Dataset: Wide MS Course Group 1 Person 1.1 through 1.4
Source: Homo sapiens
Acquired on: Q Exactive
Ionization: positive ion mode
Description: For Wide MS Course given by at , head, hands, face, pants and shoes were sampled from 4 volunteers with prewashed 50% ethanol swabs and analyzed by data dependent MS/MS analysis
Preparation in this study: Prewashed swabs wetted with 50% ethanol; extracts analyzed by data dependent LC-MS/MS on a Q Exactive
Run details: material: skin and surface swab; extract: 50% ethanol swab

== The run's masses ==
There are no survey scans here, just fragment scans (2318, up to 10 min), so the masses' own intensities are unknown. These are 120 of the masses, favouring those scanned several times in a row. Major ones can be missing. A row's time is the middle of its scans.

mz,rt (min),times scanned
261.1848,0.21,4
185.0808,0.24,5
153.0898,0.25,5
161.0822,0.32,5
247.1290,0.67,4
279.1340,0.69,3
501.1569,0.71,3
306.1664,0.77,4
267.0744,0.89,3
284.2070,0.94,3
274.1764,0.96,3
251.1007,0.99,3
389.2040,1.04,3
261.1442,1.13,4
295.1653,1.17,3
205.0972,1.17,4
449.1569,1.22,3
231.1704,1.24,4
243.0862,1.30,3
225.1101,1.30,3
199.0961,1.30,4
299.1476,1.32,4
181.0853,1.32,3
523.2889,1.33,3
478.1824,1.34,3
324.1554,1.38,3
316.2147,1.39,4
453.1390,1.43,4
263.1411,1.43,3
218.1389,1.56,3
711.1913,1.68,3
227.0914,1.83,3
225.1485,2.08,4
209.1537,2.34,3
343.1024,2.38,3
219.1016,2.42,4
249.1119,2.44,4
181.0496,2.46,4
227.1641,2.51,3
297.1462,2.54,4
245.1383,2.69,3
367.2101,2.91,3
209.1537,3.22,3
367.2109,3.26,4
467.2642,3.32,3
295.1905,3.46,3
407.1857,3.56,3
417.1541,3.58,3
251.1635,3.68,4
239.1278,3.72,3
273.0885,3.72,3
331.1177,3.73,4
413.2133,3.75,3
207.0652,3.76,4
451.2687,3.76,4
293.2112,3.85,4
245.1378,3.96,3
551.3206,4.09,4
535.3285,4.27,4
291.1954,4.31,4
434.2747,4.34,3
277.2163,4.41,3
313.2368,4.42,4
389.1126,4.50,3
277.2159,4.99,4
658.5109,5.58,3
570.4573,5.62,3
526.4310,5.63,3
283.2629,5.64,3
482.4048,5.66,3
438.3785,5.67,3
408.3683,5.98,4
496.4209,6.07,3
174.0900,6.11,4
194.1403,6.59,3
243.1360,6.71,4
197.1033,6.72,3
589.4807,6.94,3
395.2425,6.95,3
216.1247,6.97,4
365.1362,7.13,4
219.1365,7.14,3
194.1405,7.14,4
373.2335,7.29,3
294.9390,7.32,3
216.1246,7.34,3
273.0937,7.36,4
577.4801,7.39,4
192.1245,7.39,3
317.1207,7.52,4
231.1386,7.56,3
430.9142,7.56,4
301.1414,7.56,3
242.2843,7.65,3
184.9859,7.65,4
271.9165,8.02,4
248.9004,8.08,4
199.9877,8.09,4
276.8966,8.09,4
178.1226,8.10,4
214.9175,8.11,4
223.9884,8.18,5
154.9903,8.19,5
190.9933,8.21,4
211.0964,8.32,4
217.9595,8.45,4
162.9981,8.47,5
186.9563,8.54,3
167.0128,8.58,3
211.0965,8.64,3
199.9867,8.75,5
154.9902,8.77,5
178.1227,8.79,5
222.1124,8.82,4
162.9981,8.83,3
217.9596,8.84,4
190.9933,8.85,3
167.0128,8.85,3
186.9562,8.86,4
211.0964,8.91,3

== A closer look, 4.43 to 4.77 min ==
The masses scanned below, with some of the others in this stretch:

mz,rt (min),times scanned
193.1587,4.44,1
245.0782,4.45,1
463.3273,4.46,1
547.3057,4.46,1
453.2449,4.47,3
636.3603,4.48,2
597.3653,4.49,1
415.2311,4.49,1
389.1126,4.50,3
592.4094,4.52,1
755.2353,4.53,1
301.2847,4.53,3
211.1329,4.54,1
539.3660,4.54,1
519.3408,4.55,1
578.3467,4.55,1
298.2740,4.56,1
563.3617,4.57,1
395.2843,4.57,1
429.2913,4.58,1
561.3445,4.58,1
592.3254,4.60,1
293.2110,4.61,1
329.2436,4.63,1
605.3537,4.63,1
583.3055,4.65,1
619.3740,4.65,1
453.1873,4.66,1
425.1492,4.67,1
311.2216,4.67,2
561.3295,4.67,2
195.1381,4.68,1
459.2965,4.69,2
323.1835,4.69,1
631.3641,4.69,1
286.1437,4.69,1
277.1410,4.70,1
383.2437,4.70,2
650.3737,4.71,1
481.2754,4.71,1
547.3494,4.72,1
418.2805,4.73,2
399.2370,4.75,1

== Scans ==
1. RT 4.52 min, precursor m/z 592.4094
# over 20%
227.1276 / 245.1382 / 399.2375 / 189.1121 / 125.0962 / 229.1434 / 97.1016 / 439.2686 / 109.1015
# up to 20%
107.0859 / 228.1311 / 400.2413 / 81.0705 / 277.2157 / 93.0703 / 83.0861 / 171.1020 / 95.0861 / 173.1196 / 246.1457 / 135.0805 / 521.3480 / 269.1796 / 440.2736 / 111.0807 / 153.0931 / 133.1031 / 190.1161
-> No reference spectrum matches. No confident formula. Low-mass fragments fit 171.1020 C9H15O3+, 135.0805 C9H11O+, 125.0962 C8H13O+, 111.0807 C7H11O+, 109.1015 C8H13+, 107.0859 C8H11+, 97.1016 C7H13+, 95.0861 C7H11+, 93.0703 C7H9+, 83.0861 C6H11+, 81.0705 C6H9+.

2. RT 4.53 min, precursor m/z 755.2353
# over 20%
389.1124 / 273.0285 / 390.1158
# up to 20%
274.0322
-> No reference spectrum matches. Tentative formulas, best first: C29H43N2O21+, score 0.12.

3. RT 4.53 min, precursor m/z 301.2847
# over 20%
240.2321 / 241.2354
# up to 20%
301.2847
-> [M+H]+ of C17H36N2O2; probably lauramidopropyl dimethylamine oxide, CCCCCCCCCCCC(=O)NCCC[N+](C)(C)[O-] or a near isomer. Confidence 0.76.
Annotated peaks: m/z 301.2847 precursor | m/z 240.2321 C15H30NO+ loss of C2H7NO

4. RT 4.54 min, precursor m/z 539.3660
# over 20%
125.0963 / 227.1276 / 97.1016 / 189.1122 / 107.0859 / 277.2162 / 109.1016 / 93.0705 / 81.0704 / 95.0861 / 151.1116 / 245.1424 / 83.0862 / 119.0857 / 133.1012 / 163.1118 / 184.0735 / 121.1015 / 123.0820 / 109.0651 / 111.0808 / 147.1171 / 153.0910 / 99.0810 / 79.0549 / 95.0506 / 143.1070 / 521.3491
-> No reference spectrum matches. No confident formula. Low-mass fragments fit 163.1118 C11H15O+, 147.1171 C11H15+, 143.1070 C8H15O2+, 133.1012 C10H13+, 125.0963 C8H13O+, 121.1015 C9H13+, 119.0857 C9H11+, 111.0808 C7H11O+, 109.1016 C8H13+, 109.0651 C7H9O+, 107.0859 C8H11+, 99.0810 C6H11O+, 97.1016 C7H13+, 95.0861 C7H11+, 93.0705 C7H9+, 83.0862 C6H11+, 81.0704 C6H9+, 79.0549 C6H7+.

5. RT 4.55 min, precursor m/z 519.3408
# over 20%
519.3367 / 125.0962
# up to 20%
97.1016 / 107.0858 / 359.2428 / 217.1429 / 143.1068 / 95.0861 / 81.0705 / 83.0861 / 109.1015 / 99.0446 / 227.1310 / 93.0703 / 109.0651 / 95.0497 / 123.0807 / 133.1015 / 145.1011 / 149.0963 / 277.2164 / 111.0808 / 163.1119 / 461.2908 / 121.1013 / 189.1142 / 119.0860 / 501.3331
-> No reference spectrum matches. Tentative formulas, best first: C29H47N2O6+, score 0.31. Low-mass fragments fit 163.1119 C11H15O+, 149.0963 C10H13O+, 145.1011 C11H13+, 143.1068 C8H15O2+, 133.1015 C10H13+, 125.0962 C8H13O+, 123.0807 C8H11O+, 121.1013 C9H13+, 119.0860 C9H11+, 111.0808 C7H11O+, 109.1015 C8H13+, 109.0651 C7H9O+, 107.0858 C8H11+, 99.0446 C5H7O2+, 97.1016 C7H13+, 95.0861 C7H11+, 95.0497 C6H7O+, 93.0703 C7H9+, 83.0861 C6H11+, 81.0705 C6H9+.

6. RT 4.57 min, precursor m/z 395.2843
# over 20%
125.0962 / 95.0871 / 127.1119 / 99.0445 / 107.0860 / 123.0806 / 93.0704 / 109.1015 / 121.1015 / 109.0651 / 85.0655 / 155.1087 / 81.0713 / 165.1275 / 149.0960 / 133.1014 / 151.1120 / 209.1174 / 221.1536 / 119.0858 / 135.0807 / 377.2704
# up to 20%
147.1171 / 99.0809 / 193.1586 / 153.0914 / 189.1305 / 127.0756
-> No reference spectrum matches. No confident formula. Low-mass fragments fit 165.1275 C11H17O+, 151.1120 C10H15O+, 147.1171 C11H15+, 135.0807 C9H11O+, 133.1014 C10H13+, 127.1119 C8H15O+, 127.0756 C7H11O2+, 125.0962 C8H13O+, 123.0806 C8H11O+, 121.1015 C9H13+, 119.0858 C9H11+, 109.1015 C8H13+, 109.0651 C7H9O+, 107.0860 C8H11+, 99.0809 C6H11O+, 99.0445 C5H7O2+, 93.0704 C7H9+, 85.0655 C5H9O+.

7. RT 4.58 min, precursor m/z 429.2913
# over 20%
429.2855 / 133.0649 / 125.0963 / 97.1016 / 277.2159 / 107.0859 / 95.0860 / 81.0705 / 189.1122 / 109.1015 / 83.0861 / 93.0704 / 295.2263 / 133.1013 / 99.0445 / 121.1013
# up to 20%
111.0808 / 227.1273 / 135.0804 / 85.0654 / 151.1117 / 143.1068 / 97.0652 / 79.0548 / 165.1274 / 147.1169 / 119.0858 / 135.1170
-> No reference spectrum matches. No confident formula. Low-mass fragments fit 147.1169 C11H15+, 143.1068 C8H15O2+, 135.1170 C10H15+, 133.1013 C10H13+, 125.0963 C8H13O+, 121.1013 C9H13+, 119.0858 C9H11+, 111.0808 C7H11O+, 109.1015 C8H13+, 107.0859 C8H11+, 99.0445 C5H7O2+, 97.1016 C7H13+, 97.0652 C6H9O+, 95.0860 C7H11+, 93.0704 C7H9+, 85.0654 C5H9O+, 83.0861 C6H11+, 81.0705 C6H9+, 79.0548 C6H7+.

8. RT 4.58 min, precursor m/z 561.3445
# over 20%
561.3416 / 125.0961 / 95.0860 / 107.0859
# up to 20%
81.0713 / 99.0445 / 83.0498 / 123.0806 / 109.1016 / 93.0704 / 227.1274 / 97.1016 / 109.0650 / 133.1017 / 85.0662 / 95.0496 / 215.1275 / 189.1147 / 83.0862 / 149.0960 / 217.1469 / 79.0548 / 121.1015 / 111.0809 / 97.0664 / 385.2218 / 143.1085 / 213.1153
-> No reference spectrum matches. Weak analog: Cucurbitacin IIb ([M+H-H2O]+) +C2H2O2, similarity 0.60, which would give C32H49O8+. No confident formula. Low-mass fragments fit 133.1017 C10H13+, 125.0961 C8H13O+, 123.0806 C8H11O+, 121.1015 C9H13+, 111.0809 C7H11O+, 109.1016 C8H13+, 109.0650 C7H9O+, 107.0859 C8H11+, 99.0445 C5H7O2+, 97.1016 C7H13+, 95.0860 C7H11+, 95.0496 C6H7O+, 93.0704 C7H9+, 83.0862 C6H11+, 83.0498 C5H7O+, 79.0548 C6H7+.

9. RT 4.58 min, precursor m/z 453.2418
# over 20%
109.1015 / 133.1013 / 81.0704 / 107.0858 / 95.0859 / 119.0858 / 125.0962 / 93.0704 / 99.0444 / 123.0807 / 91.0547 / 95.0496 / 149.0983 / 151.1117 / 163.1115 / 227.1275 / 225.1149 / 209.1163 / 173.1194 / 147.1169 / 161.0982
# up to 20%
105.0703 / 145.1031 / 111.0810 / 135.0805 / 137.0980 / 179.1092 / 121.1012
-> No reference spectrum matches. Tentative formulas, best first: C23H37N2O5S+, score 0.40. Low-mass fragments fit 147.1169 C11H15+, 135.0805 C9H11O+, 133.1013 C10H13+, 125.0962 C8H13O+, 123.0807 C8H11O+, 121.1012 C9H13+, 119.0858 C9H11+, 111.0810 C7H11O+, 109.1015 C8H13+, 107.0858 C8H11+, 105.0703 C8H9+, 99.0444 C5H7O2+, 95.0859 C7H11+, 95.0496 C6H7O+, 93.0704 C7H9+, 91.0547 C7H7+, 81.0704 C6H9+. Commonly read as 91.0547 (benzyl or tropylium), though other structures fit.

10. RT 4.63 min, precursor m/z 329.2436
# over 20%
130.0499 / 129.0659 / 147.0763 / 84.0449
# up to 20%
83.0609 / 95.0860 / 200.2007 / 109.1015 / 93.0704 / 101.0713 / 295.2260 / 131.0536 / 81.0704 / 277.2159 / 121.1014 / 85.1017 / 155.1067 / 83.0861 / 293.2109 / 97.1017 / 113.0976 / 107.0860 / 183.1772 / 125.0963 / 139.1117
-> [M+H]+ of C17H32N2O4; probably 5-amino-2-(dodecanoylamino)-5-oxopentanoic acid, CCCCCCCCCCCC(=O)NC(CCC(N)=O)C(=O)O or a near isomer. Confidence 0.89. Likely class: Carboxylic acids and derivatives.
Annotated peaks: m/z 200.2007 C12H26NO+ | m/z 155.1067 C9H15O2+ | m/z 147.0763 C5H11N2O3+ | m/z 130.0499 C5H8NO3+ | m/z 129.0659 C5H9N2O2+ | m/z 121.1014 C9H13+ | m/z 109.1015 C8H13+ | m/z 101.0713 C4H9N2O+ | m/z 95.0860 C7H11+ | m/z 93.0704 C7H9+ | m/z 85.1017 C6H13+ | m/z 84.0449 C4H6NO+ | m/z 83.0609 C4H7N2+ | m/z 81.0704 C6H9+

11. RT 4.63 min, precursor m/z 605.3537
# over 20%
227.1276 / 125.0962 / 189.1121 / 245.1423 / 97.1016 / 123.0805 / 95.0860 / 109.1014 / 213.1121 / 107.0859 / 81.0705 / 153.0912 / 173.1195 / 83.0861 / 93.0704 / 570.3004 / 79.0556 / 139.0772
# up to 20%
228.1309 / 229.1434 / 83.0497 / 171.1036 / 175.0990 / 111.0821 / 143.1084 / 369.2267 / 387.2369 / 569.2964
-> Tentative composition C30H53O12+. Confidence 0.51.
Annotated peaks: m/z 387.2369 C20H35O7+ | m/z 369.2267 C20H33O6+ | m/z 229.1434 C12H21O4+ | m/z 227.1276 C12H19O4+ | m/z 213.1121 C11H17O4+ | m/z 189.1121 C9H17O4+ | m/z 153.0912 C9H13O2+ | m/z 125.0962 C8H13O+ | m/z 123.0805 C8H11O+ | m/z 109.1014 C8H13+ | m/z 107.0859 C8H11+ | m/z 97.1016 C7H13+ | m/z 95.0860 C7H11+ | m/z 93.0704 C7H9+ | m/z 83.0861 C6H11+ | m/z 83.0497 C5H7O+ | m/z 81.0705 C6H9+

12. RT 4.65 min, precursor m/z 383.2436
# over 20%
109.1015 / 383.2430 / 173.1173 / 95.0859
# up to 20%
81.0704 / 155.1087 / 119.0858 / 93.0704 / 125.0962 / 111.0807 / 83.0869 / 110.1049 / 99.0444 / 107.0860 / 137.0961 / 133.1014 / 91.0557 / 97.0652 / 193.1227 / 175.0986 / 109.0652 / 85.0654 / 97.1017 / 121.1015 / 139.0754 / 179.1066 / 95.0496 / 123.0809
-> Tentative composition C21H35O6+. Confidence 0.73.
Annotated peaks: m/z 383.2430 precursor | m/z 193.1227 C12H17O2+ | m/z 179.1066 C11H15O2+ | m/z 173.1173 C9H17O3+ | m/z 139.0754 C8H11O2+ | m/z 137.0961 C9H13O+ | m/z 133.1014 C10H13+ | m/z 125.0962 C8H13O+ | m/z 123.0809 C8H11O+ | m/z 121.1015 C9H13+ | m/z 119.0858 C9H11+ | m/z 111.0807 C7H11O+ | m/z 109.1015 C8H13+ | m/z 109.0652 C7H9O+ | m/z 107.0860 C8H11+ | m/z 99.0444 C5H7O2+ | m/z 97.1017 C7H13+ | m/z 97.0652 C6H9O+ | m/z 95.0859 C7H11+ | m/z 95.0496 C6H7O+ | m/z 93.0704 C7H9+ | m/z 85.0654 C5H9O+ | m/z 81.0704 C6H9+

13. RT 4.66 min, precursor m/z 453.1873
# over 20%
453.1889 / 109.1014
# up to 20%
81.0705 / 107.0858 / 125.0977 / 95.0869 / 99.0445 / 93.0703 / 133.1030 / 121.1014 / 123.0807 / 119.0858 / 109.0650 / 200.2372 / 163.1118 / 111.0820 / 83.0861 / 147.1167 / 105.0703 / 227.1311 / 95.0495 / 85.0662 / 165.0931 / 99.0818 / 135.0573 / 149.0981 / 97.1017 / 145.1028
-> The ion is C24H30NaO7+. This ion alone may not settle the call.

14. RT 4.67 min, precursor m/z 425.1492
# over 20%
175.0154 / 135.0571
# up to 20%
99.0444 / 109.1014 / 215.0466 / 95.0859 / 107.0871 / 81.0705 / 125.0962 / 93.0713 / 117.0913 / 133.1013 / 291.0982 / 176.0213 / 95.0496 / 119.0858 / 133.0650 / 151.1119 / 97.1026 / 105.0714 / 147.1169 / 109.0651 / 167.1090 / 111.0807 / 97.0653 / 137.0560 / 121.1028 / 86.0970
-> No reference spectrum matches. No confident formula. Low-mass fragments fit 133.1013 C10H13+, 125.0962 C8H13O+, 119.0858 C9H11+, 117.0913 C6H13O2+, 109.1014 C8H13+, 99.0444 C5H7O2+, 95.0859 C7H11+, 95.0496 C6H7O+, 81.0705 C6H9+.

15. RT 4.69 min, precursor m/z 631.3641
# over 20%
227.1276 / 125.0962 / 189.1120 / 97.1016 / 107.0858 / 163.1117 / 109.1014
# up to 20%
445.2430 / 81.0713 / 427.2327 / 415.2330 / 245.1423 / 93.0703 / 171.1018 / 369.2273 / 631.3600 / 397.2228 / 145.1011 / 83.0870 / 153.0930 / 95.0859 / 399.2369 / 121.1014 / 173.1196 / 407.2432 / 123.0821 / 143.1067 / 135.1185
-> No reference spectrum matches. No confident formula. Low-mass fragments fit 171.1018 C9H15O3+, 145.1011 C11H13+, 143.1067 C8H15O2+, 125.0962 C8H13O+, 121.1014 C9H13+, 109.1014 C8H13+, 107.0858 C8H11+, 97.1016 C7H13+, 95.0859 C7H11+, 93.0703 C7H9+.

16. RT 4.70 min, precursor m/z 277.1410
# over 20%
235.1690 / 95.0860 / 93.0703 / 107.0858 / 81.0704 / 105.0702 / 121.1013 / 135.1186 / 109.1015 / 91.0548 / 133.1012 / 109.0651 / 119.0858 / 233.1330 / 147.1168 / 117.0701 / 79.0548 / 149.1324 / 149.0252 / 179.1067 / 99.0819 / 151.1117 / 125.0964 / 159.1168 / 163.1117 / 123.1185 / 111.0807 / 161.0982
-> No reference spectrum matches. No confident formula. Low-mass fragments fit 149.1324 C11H17+, 147.1168 C11H15+, 133.1012 C10H13+, 125.0964 C8H13O+, 121.1013 C9H13+, 119.0858 C9H11+, 111.0807 C7H11O+, 109.1015 C8H13+, 109.0651 C7H9O+, 107.0858 C8H11+, 105.0702 C8H9+, 95.0860 C7H11+, 93.0703 C7H9+, 91.0548 C7H7+, 81.0704 C6H9+, 79.0548 C6H7+. Commonly read as 91.0548 (benzyl or tropylium), though other structures fit.

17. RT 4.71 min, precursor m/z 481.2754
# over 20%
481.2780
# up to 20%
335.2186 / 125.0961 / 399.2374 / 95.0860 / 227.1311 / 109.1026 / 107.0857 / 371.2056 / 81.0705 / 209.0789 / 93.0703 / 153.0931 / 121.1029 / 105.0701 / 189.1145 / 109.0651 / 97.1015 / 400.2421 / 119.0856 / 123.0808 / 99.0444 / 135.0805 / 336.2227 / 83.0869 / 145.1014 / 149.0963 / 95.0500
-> Tentative composition C24H42NaO8+. This ion alone may not settle the call. Confidence 0.71.
Annotated peaks: m/z 481.2780 precursor | m/z 335.2186 C18H32NaO4+ | m/z 209.0789 C9H14NaO4+ | m/z 149.0963 C10H13O+ | m/z 145.1014 C11H13+ | m/z 135.0805 C9H11O+ | m/z 125.0961 C8H13O+ | m/z 123.0808 C8H11O+ | m/z 119.0856 C9H11+ | m/z 109.0651 C7H9O+ | m/z 107.0857 C8H11+ | m/z 105.0701 C8H9+ | m/z 99.0444 C5H7O2+ | m/z 97.1015 C7H13+ | m/z 95.0860 C7H11+ | m/z 95.0500 C6H7O+ | m/z 93.0703 C7H9+ | m/z 81.0705 C6H9+

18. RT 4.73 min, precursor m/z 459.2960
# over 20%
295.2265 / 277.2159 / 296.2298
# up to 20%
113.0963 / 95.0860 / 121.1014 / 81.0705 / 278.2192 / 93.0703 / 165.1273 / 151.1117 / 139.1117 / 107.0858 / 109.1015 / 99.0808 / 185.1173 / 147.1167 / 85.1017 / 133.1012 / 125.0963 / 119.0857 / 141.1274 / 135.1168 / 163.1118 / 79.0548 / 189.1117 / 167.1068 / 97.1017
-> Tentative composition C24H43O8+. This ion alone may not settle the call. Confidence 0.75.
Annotated peaks: m/z 295.2265 C18H31O3+ | m/z 277.2159 C18H29O2+ | m/z 189.1117 C9H17O4+ | m/z 185.1173 C10H17O3+ | m/z 167.1068 C10H15O2+ | m/z 165.1273 C11H17O+ | m/z 163.1118 C11H15O+ | m/z 151.1117 C10H15O+ | m/z 147.1167 C11H15+ | m/z 141.1274 C9H17O+ | m/z 139.1117 C9H15O+ | m/z 135.1168 C10H15+ | m/z 133.1012 C10H13+ | m/z 125.0963 C8H13O+ | m/z 121.1014 C9H13+ | m/z 119.0857 C9H11+ | m/z 113.0963 C7H13O+ | m/z 109.1015 C8H13+ | m/z 107.0858 C8H11+ | m/z 99.0808 C6H11O+ | m/z 97.1017 C7H13+ | m/z 95.0860 C7H11+ | m/z 93.0703 C7H9+ | m/z 85.1017 C6H13+ | m/z 81.0705 C6H9+ | m/z 79.0548 C6H7+

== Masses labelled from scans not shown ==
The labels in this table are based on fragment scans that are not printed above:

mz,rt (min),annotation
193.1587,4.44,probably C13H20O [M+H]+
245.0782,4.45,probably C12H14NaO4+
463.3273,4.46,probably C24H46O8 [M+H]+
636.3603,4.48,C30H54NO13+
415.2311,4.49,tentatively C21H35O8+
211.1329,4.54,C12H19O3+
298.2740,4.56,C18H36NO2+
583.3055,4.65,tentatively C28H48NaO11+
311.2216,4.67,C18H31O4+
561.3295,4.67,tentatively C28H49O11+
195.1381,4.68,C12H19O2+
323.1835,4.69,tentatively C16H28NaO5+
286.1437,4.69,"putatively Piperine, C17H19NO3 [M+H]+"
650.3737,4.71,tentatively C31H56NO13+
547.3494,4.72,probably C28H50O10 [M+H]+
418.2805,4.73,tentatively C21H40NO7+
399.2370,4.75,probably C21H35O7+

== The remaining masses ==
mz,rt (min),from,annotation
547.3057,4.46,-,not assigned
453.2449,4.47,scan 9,not assigned
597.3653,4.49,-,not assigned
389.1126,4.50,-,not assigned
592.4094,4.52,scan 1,not assigned
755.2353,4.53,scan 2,not assigned
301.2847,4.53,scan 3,"likely lauramidopropyl dimethylamine oxide or an isomer, C17H36N2O2 [M+H]+, usually a lab contaminant"
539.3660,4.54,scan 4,not assigned
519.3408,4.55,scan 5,not assigned
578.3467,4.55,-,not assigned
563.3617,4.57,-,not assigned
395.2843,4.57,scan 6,not assigned
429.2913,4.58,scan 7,not assigned
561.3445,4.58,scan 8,not assigned
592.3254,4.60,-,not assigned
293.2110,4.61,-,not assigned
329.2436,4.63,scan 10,"likely 5-amino-2-(dodecanoylamino)-5-oxopentanoic acid or an isomer, C17H32N2O4 [M+H]+"
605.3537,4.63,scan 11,tentatively C30H53O12+
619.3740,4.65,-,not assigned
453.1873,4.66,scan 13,probably C24H30NaO7+
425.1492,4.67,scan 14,not assigned
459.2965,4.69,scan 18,tentatively C24H43O8+
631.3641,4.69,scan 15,not assigned
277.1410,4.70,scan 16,not assigned
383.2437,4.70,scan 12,tentatively C21H35O6+
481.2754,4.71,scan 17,tentatively C24H42NaO8+